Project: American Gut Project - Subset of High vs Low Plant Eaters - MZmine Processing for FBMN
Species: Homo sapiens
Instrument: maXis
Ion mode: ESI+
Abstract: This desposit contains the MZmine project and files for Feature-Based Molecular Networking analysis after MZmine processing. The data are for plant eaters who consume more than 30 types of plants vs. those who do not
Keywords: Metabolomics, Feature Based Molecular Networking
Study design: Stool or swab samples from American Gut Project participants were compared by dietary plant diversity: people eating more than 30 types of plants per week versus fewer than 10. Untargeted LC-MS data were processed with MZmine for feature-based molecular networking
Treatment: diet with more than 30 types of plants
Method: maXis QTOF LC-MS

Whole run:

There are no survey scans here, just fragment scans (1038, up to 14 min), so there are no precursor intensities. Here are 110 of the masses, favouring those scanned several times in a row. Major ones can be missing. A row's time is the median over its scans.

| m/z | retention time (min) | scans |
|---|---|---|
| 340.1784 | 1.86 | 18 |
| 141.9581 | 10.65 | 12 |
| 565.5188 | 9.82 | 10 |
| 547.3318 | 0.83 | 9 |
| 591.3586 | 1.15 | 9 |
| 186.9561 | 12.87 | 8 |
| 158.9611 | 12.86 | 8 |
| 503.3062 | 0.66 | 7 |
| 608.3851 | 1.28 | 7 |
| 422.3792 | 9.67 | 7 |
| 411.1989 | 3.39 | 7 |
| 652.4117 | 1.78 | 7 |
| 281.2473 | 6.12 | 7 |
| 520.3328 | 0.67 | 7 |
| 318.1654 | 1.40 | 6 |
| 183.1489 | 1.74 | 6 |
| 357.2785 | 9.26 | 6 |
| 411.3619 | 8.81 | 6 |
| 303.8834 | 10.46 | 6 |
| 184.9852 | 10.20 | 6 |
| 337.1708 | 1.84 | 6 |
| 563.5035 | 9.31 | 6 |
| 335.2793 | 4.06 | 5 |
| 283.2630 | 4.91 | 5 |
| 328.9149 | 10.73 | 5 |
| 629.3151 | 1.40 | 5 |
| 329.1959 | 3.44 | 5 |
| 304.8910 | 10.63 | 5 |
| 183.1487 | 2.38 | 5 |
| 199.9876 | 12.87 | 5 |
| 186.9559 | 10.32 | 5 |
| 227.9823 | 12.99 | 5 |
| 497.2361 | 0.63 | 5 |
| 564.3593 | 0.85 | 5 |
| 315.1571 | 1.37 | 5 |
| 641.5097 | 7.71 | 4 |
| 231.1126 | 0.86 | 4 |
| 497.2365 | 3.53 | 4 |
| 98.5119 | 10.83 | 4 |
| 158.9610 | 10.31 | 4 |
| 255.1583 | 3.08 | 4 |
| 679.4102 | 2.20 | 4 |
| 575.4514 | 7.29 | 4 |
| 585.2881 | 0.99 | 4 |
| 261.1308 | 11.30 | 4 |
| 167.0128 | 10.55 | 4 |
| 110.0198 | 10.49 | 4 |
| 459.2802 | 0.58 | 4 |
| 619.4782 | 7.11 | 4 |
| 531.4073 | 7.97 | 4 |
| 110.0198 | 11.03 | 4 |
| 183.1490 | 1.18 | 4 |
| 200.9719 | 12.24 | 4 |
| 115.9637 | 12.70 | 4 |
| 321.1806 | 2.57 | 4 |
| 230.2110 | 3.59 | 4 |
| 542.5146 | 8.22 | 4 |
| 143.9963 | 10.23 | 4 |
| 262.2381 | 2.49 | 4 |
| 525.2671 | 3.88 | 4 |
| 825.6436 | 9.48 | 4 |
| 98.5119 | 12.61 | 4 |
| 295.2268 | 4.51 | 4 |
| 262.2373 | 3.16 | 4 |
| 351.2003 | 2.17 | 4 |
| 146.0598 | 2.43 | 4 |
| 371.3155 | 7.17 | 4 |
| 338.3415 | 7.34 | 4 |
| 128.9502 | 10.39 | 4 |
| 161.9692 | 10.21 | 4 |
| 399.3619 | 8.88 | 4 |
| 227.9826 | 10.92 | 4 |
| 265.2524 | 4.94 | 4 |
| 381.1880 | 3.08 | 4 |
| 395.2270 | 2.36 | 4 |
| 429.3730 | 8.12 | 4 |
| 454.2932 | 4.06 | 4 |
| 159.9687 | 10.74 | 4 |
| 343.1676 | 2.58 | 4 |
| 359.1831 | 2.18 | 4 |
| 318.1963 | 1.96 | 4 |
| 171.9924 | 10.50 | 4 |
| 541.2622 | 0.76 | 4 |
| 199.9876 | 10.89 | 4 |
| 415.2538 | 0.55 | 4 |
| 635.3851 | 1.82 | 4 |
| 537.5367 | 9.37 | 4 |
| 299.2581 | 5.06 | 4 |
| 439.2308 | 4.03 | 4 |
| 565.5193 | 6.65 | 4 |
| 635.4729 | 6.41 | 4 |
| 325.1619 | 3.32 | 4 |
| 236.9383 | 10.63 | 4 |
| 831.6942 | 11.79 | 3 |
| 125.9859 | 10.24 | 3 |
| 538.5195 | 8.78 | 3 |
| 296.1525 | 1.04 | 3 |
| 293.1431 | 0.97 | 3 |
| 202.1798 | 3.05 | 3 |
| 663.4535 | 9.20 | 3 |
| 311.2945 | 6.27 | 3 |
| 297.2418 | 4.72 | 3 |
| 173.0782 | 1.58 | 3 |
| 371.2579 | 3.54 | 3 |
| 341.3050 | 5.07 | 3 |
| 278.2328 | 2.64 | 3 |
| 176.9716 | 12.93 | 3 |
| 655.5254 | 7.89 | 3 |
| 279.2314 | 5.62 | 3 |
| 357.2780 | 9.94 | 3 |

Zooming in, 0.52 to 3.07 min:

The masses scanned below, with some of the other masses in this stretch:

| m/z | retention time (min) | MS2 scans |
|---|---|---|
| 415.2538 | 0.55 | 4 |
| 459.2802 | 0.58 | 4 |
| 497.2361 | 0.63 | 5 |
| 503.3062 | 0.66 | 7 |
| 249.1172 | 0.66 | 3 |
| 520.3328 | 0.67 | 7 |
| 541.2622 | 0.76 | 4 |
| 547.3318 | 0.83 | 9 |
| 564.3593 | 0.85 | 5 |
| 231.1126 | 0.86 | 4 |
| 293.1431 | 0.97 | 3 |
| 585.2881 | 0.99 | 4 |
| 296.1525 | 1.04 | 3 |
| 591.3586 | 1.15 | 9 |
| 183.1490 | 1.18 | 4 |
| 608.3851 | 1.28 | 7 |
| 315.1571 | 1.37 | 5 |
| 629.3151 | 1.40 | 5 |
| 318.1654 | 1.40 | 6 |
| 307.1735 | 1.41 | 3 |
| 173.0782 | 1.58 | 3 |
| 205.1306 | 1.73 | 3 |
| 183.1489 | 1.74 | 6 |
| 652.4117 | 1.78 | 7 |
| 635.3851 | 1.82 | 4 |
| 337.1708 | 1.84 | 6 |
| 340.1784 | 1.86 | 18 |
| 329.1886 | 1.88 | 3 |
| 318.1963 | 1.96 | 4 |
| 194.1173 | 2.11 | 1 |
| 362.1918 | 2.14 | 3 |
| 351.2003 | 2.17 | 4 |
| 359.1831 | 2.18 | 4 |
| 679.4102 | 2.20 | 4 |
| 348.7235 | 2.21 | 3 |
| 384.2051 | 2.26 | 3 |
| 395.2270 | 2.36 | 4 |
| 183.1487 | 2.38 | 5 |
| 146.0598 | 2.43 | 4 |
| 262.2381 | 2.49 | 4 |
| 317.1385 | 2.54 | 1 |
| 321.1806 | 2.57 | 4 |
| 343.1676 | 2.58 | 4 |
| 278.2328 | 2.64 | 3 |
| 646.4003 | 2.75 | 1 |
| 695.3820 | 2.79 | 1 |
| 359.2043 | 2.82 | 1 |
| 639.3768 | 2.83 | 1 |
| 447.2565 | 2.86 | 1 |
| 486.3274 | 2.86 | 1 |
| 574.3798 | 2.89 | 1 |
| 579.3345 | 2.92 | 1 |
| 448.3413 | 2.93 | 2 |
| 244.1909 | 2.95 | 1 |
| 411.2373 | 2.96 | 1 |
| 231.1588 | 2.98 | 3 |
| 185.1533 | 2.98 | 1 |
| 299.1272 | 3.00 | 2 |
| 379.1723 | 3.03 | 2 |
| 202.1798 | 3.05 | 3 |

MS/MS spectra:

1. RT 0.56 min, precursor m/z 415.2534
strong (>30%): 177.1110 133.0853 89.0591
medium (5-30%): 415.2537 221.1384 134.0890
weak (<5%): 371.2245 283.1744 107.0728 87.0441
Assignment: Level 2: Nonaethylene glycol | C18H38O10 | [M+H]+ | OCCOCCOCCOCCOCCOCCOCCOCCOCCO No standard was run, so an isomer is possible. Class: Organic oxygen compounds > Organooxygen compounds.
Peak assignments:
- m/z 415.2537 C18H39O10+ precursor
- m/z 283.1744 C12H27O7+ (piece *OCCOCCOCCOCCOCCOCCO)
- m/z 221.1384 C10H21O5+ (piece *CCOCCOCCOCCOCCO)
- m/z 177.1110 C8H17O4+ (piece *CCOCCOCCOCCO)
- m/z 133.0853 C6H13O3+ (piece *CCOCCOCCO)
- m/z 89.0591 C4H9O2+ (piece *CCOCCO)
- m/z 87.0441 C4H7O2+

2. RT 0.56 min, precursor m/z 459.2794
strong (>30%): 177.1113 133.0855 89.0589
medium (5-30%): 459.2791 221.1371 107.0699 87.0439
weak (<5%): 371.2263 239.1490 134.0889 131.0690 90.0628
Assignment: [M+H]+, C20H42O11, OCCOCCOCCOCCOCCOCCOCCOCCOCCOCCO, decaethylene glycol [level 2]. (Organic oxygen compounds > Organooxygen compounds).
Peak assignments:
- m/z 459.2791 C20H43O11+ precursor
- m/z 371.2263 C16H35O9+ (piece *OCCOCCOCCOCCOCCOCCOCCOCCO)
- m/z 239.1490 C10H23O6+ (piece *OCCOCCOCCOCCOCCO)
- m/z 221.1371 C10H21O5+ (piece *CCOCCOCCOCCOCCO)
- m/z 177.1113 C8H17O4+ (piece *CCOCCOCCOCCO)
- m/z 133.0855 C6H13O3+ (piece *CCOCCOCCO)
- m/z 131.0690 C6H11O3+
- m/z 107.0699 C4H11O3+ (piece *OCCOCCO)
- m/z 89.0589 C4H9O2+ (piece *CCOCCO)
- m/z 87.0439 C4H7O2+

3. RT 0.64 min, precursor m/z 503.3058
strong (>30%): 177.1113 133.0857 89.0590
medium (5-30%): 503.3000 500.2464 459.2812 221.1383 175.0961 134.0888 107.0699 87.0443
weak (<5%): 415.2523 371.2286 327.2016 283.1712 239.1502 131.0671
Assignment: undecaethylene glycol, C22H46O12, [M+H]+, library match (level 2). SMILES OCCOCCOCCOCCOCCOCCOCCOCCOCCOCCOCCO. Belongs to Organic oxygen compounds / Organooxygen compounds.
Peak assignments:
- m/z 503.3000 C22H47O12+ precursor
- m/z 221.1383 C10H21O5+ (piece *CCOCCOCCOCCOCCO)
- m/z 177.1113 C8H17O4+ (piece *CCOCCOCCOCCO)
- m/z 175.0961 C8H15O4+
- m/z 133.0857 C6H13O3+ (piece *CCOCCOCCO)
- m/z 107.0699 C4H11O3+ (piece *OCCOCCO)
- m/z 89.0590 C4H9O2+ (piece *CCOCCO)
- m/z 87.0443 C4H7O2+

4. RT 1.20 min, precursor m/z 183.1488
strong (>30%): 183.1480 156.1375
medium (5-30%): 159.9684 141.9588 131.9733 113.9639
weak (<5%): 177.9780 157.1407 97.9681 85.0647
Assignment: Ion C10H19N2O+, likely [M+H]+ of C10H18N2O; structure open.
Peak assignments:
- m/z 183.1480 C10H19N2O+ precursor
- m/z 156.1375 C9H18NO+ (loss of HCN)

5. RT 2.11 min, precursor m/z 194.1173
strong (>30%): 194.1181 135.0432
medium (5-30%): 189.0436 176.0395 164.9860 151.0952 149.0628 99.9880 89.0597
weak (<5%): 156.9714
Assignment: Ion formula C11H16NO2+; adduct and structure open.
Peak assignments:
- m/z 194.1181 C11H16NO2+ precursor
- m/z 135.0432 C8H7O2+ (loss of C3H9N)

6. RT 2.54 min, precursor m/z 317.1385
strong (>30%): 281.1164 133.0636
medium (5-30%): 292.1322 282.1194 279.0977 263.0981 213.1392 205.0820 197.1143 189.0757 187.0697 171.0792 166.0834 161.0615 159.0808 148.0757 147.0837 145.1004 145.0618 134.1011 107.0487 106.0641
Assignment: Ion C18H21O5+, likely [M+H]+ of C18H20O5; structure open.
Peak assignments:
- m/z 281.1164 C18H17O3+ (loss of 2 H2O)
- m/z 189.0757 C8H13O5+ (loss of C10H8)
- m/z 171.0792 C12H11O+ (loss of C6H10O4)
- m/z 159.0808 C11H11O+ (loss of C7H10O4)
- m/z 145.1004 C11H13+ (loss of C7H8O5)
- m/z 133.0636 C9H9O+ (loss of C9H12O4)
- m/z 107.0487 C7H7O+

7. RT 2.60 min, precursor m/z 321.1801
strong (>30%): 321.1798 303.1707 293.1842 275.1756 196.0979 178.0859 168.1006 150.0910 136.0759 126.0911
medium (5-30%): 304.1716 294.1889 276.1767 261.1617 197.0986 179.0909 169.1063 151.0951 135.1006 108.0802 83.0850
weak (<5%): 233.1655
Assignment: Ion C17H25N2O4+, likely [M+H]+ of C17H24N2O4; structure open.
Peak assignments:
- m/z 321.1798 C17H25N2O4+ precursor
- m/z 293.1842 C16H25N2O3+ (loss of CO)
- m/z 178.0859 C10H12NO2+ (loss of C7H13NO2)
- m/z 168.1006 C9H14NO2+ (loss of C8H11NO2)
- m/z 150.0910 C9H12NO+ (loss of C8H13NO3)
- m/z 136.0759 C8H10NO+ (loss of C9H15NO3)
- m/z 135.1006 C6H15O3+ (loss of C11H10N2O)
- m/z 126.0911 C7H12NO+ (loss of C10H13NO3)
- m/z 108.0802 C7H10N+
- m/z 83.0850 C6H11+

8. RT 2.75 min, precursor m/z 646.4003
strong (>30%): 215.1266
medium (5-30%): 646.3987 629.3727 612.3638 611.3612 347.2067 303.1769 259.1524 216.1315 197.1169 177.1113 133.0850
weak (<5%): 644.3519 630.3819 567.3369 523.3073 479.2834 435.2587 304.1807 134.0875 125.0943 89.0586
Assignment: Ion C29H60NO14+, likely [M+NH4]+ of C29H56O14; structure open.
Candidates for C29H56O14 [M+NH4]+, with the chance of each:
- O=C(O)CCCCCCCC(=O)OCCOCCOCCOCCOCCOCCOCCOCCOCCOCCO (in silico), p=0.18
- something else, p=0.82
Peak assignments:
- m/z 646.3987 C29H60NO14+ precursor
- m/z 629.3727 C29H57O14+ (loss of NH3)
- m/z 611.3612 C29H55O13+ (loss of H2O + NH3)
- m/z 259.1524 C13H23O5+
- m/z 215.1266 C11H19O4+
- m/z 197.1169 C11H17O3+
- m/z 177.1113 C8H17O4+
- m/z 133.0850 C6H13O3+
- m/z 89.0586 C4H9O2+

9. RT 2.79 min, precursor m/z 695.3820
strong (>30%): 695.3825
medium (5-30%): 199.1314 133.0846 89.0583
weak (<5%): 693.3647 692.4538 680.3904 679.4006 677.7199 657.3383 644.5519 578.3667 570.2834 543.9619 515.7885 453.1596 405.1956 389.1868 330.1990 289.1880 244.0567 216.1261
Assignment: Ion formula C31H60NaO15+; adduct and structure open. Another ion of the same compound would help confirm this.

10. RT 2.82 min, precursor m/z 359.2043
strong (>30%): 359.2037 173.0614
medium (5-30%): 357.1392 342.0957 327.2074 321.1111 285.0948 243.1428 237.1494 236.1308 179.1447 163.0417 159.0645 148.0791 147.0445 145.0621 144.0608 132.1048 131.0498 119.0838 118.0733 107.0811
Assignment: By mass alone: 159.0645 C7H11O4+, 107.0811 C3H11N2O2+. Formula: undetermined. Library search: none.

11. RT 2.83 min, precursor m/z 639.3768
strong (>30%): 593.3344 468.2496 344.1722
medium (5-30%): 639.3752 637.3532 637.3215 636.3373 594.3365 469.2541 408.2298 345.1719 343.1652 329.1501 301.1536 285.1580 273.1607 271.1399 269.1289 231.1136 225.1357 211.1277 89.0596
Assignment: Ion C35H51N4O7+, likely [M+H]+ of C35H50N4O7; structure open. Likely class: Tetrapyrroles and derivatives.
Peak assignments:
- m/z 639.3752 C35H51N4O7+ precursor
- m/z 468.2496 C28H36O6+•
- m/z 344.1722 C19H24N2O4+•
- m/z 329.1501 C21H19N3O+•
- m/z 301.1536 C17H21N2O3+
- m/z 285.1580 C17H21N2O2+
- m/z 271.1399 C11H19N4O4+
- m/z 211.1277 C7H19N2O5+

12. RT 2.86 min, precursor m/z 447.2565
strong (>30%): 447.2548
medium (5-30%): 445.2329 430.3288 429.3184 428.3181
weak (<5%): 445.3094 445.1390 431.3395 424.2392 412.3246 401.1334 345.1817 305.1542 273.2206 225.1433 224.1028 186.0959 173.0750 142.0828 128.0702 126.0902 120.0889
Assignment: By mass alone: 128.0702 C6H10NO2+. Formula: undetermined. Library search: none.

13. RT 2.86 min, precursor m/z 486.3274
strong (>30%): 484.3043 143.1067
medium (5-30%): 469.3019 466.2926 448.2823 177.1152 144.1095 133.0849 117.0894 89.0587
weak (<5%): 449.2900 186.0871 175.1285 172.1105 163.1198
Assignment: Ion C22H48NO10+, likely [M+NH4]+ of C22H44O10; structure open. This scan alone may not settle the call.
Candidates for C22H44O10 [M+NH4]+, with the chance of each:
- CCCCCC(=O)OCCOCCOCCOCCOCCOCCOCCOCCO, p=0.41
- something else, p=0.59
Peak assignments:
- m/z 143.1067 C8H15O2+
- m/z 133.0849 C6H13O3+
- m/z 89.0587 C4H9O2+

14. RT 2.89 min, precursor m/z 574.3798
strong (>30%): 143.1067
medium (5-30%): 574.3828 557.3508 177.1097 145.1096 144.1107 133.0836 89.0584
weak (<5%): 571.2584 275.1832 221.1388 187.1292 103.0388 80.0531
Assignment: Best ion formula, uncertain: C26H56NO12+. This spectrum alone may not be enough to confirm it.
Candidates for C26H52O12 [M+NH4]+, with the chance of each:
- CCCCCC(=O)OCCOCCOCCOCCOCCOCCOCCOCCOCCOCCO, p=0.43
- something else, p=0.57
Peak assignments:
- m/z 574.3828 C26H56NO12+ precursor
- m/z 557.3508 C26H53O12+ (loss of NH3)
- m/z 143.1067 C8H15O2+
- m/z 89.0584 C4H9O2+

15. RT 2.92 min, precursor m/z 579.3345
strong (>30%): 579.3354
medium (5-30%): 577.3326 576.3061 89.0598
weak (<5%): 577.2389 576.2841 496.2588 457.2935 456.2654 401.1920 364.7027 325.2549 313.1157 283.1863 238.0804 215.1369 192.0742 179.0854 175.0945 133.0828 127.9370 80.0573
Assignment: Best ion formula, uncertain: C26H52NaO12+. Another ion of the same compound would help confirm this.

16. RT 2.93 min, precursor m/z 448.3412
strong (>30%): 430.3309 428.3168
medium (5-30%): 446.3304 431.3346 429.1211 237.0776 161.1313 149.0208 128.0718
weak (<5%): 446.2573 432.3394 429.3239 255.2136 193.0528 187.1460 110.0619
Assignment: Best ion formula, uncertain: C27H46NO4+. This scan alone may not settle the call.
Peak assignments:
- m/z 430.3309 C27H44NO3+ (loss of H2O)
- m/z 161.1313 C12H17+

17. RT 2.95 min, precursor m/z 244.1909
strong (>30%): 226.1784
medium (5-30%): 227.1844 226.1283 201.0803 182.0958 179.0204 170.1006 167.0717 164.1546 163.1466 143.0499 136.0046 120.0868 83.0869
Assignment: [M+H]+ of C13H25NO3; a weak lead is N-Undecanoylglycine, CCCCCCCCCCC(=O)NCC(=O)O or something close to it.
Candidates for C13H25NO3 [M+H]+, with the chance of each:
- N-Undecanoylglycine, CCCCCCCCCCC(=O)NCC(=O)O, p=0.44
- something else, p=0.56
Peak assignments:
- m/z 226.1784 C13H24NO2+ (loss of H2O)
- m/z 163.1466 C12H19+

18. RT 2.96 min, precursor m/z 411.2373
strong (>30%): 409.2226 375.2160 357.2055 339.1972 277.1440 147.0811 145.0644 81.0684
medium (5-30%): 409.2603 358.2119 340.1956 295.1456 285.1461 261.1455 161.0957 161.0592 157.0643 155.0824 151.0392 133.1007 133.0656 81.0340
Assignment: Best ion formula, uncertain: C22H35O7+.

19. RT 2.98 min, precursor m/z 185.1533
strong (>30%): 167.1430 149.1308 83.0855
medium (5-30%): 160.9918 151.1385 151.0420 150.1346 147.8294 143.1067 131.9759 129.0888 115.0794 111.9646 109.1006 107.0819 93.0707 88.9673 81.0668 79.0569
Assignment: [M+H]+ of C11H20O2; a weak lead is gamma-Undecalactone, CCCCCCCC1CCC(=O)O1 or something close to it.

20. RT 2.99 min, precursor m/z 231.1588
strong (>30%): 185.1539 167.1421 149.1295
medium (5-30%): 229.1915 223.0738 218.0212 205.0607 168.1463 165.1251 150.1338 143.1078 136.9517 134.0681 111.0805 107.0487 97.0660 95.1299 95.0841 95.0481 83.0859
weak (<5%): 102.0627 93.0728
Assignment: Ion C12H23O4+, likely [M+H]+ of C12H22O4; structure open.
Peak assignments:
- m/z 185.1539 C11H21O2+ (loss of CH2O2)
- m/z 167.1421 C11H19O+ (loss of CH2O2 + H2O)
- m/z 111.0805 C7H11O+ (loss of C5H12O3)
- m/z 107.0487 C7H7O+
- m/z 95.0481 C6H7O+
- m/z 83.0859 C6H11+ (loss of C6H12O4)

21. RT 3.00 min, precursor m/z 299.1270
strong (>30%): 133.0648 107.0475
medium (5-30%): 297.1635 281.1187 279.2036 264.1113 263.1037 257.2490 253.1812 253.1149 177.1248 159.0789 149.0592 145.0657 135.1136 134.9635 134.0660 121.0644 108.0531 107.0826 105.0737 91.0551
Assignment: Ion formula C18H19O4+; adduct and structure open. This scan alone may not settle the call.

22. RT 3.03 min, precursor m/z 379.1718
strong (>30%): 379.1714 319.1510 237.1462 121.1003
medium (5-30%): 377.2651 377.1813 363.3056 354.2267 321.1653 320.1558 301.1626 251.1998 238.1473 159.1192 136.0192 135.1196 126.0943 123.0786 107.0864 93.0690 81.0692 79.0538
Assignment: Ion C18H28NaO7+, likely [M+Na]+ of C18H28O7; structure open. Likely class: Carboxylic acids and derivatives.
Peak assignments:
- m/z 379.1714 C18H28NaO7+ precursor
- m/z 321.1653 C16H26NaO5+ (loss of C2H2O2)
- m/z 319.1510 C16H24NaO5+ (loss of C2H4O2)
- m/z 301.1626 C15H25O6+ (loss of C3H3NaO)
- m/z 251.1998 C16H27O2+ (loss of C2HNaO5)
- m/z 237.1462 C12H22NaO3+ (loss of C6H6O4)
- m/z 121.1003 C9H13+
- m/z 93.0690 C7H9+
- m/z 81.0692 C6H9+
- m/z 79.0538 C6H7+

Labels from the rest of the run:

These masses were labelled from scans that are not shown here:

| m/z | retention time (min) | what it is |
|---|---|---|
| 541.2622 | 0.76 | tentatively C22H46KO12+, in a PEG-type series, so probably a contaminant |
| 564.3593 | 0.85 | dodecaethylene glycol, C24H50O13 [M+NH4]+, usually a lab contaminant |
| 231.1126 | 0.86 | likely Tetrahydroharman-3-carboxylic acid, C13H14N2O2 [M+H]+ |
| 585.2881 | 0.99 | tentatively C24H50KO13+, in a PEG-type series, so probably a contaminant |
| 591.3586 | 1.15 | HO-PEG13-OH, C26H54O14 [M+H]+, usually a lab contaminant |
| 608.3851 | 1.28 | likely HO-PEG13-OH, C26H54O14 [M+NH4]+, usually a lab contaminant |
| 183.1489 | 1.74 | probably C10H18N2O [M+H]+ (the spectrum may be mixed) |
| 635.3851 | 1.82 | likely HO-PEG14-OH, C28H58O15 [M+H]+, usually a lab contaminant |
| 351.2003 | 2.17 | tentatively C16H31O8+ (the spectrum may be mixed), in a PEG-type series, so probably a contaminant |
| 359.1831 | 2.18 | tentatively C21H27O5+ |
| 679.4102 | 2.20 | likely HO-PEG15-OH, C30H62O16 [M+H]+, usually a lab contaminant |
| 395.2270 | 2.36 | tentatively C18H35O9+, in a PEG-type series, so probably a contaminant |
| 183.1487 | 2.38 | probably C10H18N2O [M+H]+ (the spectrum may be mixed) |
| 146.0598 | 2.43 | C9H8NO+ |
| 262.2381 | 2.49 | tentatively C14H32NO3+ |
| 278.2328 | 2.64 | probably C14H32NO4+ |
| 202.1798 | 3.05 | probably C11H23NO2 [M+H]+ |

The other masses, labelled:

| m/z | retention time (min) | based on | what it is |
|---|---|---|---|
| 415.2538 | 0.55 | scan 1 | putatively Nonaethylene glycol, C18H38O10 [M+H]+, usually a lab contaminant |
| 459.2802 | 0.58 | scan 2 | putatively decaethylene glycol, C20H42O11 [M+H]+, usually a lab contaminant |
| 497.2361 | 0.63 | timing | probably [M+K]+ of the molecule that gives 459.2802 (putatively decaethylene glycol), usually a lab contaminant |
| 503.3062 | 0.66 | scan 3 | putatively undecaethylene glycol, C22H46O12 [M+H]+, usually a lab contaminant |
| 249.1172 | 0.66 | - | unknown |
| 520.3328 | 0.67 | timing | probably [M+NH4]+ of the molecule that gives 503.3062 (putatively undecaethylene glycol), usually a lab contaminant |
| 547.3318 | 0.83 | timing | probably [M+H]+ of the molecule that gives 564.3593 (dodecaethylene glycol), usually a lab contaminant |
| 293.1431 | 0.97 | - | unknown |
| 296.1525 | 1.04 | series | likely an ethoxylated polymer, one of a series with steps of C2H4O |
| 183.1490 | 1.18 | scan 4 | probably C10H18N2O [M+H]+ |
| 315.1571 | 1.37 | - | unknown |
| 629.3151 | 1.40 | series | likely an ethoxylated polymer, one of a series with steps of C2H4O |
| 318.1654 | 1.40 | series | likely an ethoxylated polymer, one of a series with steps of C2H4O |
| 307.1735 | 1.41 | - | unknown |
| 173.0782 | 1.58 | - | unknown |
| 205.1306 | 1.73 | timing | probably [M+Na]+ of the molecule that gives 183.1489 (C10H18N2O) |
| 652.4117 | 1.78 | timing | probably [M+NH4]+ of the molecule that gives 635.3851 (likely HO-PEG14-OH), usually a lab contaminant |
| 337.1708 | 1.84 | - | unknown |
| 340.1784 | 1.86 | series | likely an ethoxylated polymer, one of a series with steps of C2H4O |
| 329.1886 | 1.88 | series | likely an ethoxylated polymer, one of a series with steps of C2H4O |
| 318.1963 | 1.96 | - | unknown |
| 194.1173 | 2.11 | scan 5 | C11H16NO2+ |
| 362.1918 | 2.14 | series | likely an ethoxylated polymer, one of a series with steps of C2H4O |
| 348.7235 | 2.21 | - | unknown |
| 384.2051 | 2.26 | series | likely an ethoxylated polymer, one of a series with steps of C2H4O |
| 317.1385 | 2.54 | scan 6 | probably C18H20O5 [M+H]+ |
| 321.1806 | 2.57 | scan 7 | probably C17H24N2O4 [M+H]+ |
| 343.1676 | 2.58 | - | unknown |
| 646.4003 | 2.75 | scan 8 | probably C29H56O14 [M+NH4]+ |
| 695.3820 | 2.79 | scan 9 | probably C31H60NaO15+ |
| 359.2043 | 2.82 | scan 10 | unknown |
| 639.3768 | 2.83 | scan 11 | probably C35H50N4O7 [M+H]+ |
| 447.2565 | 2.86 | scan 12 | unknown |
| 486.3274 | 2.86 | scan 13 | probably C22H44O10 [M+NH4]+ |
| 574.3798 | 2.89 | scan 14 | tentatively C26H56NO12+ |
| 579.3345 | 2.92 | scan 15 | tentatively C26H52NaO12+ |
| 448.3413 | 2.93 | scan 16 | tentatively C27H46NO4+ |
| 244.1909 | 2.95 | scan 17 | tentatively N-Undecanoylglycine or an isomer, C13H25NO3 [M+H]+ |
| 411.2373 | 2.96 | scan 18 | tentatively C22H35O7+ |
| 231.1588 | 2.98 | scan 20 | probably C12H22O4 [M+H]+ |
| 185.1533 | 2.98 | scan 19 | tentatively gamma-Undecalactone or an isomer, C11H20O2 [M+H]+ |
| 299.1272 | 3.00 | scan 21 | probably C18H19O4+ |
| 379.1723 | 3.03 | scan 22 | probably C18H28O7 [M+Na]+ |

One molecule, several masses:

- At 0.58 min, 2 masses probably come from one molecule, putatively decaethylene glycol (C20H42O11), usually a lab contaminant: 459.2802 [M+H]+ and 497.2361 [M+K]+.
- At 0.66 min, 2 masses probably come from one molecule, putatively undecaethylene glycol (C22H46O12), usually a lab contaminant: 503.3062 [M+H]+ and 520.3328 [M+NH4]+.
- At 0.85 min, 2 masses probably come from one molecule, dodecaethylene glycol (C24H50O13), usually a lab contaminant: 564.3593 [M+NH4]+ and 547.3318 [M+H]+.
- At 1.74 min, 2 masses probably come from one molecule, C10H18N2O: 183.1489 [M+H]+ and 205.1306 [M+Na]+.
- At 1.82 min, 2 masses probably come from one molecule, likely HO-PEG14-OH (C28H58O15), usually a lab contaminant: 635.3851 [M+H]+ and 652.4117 [M+NH4]+.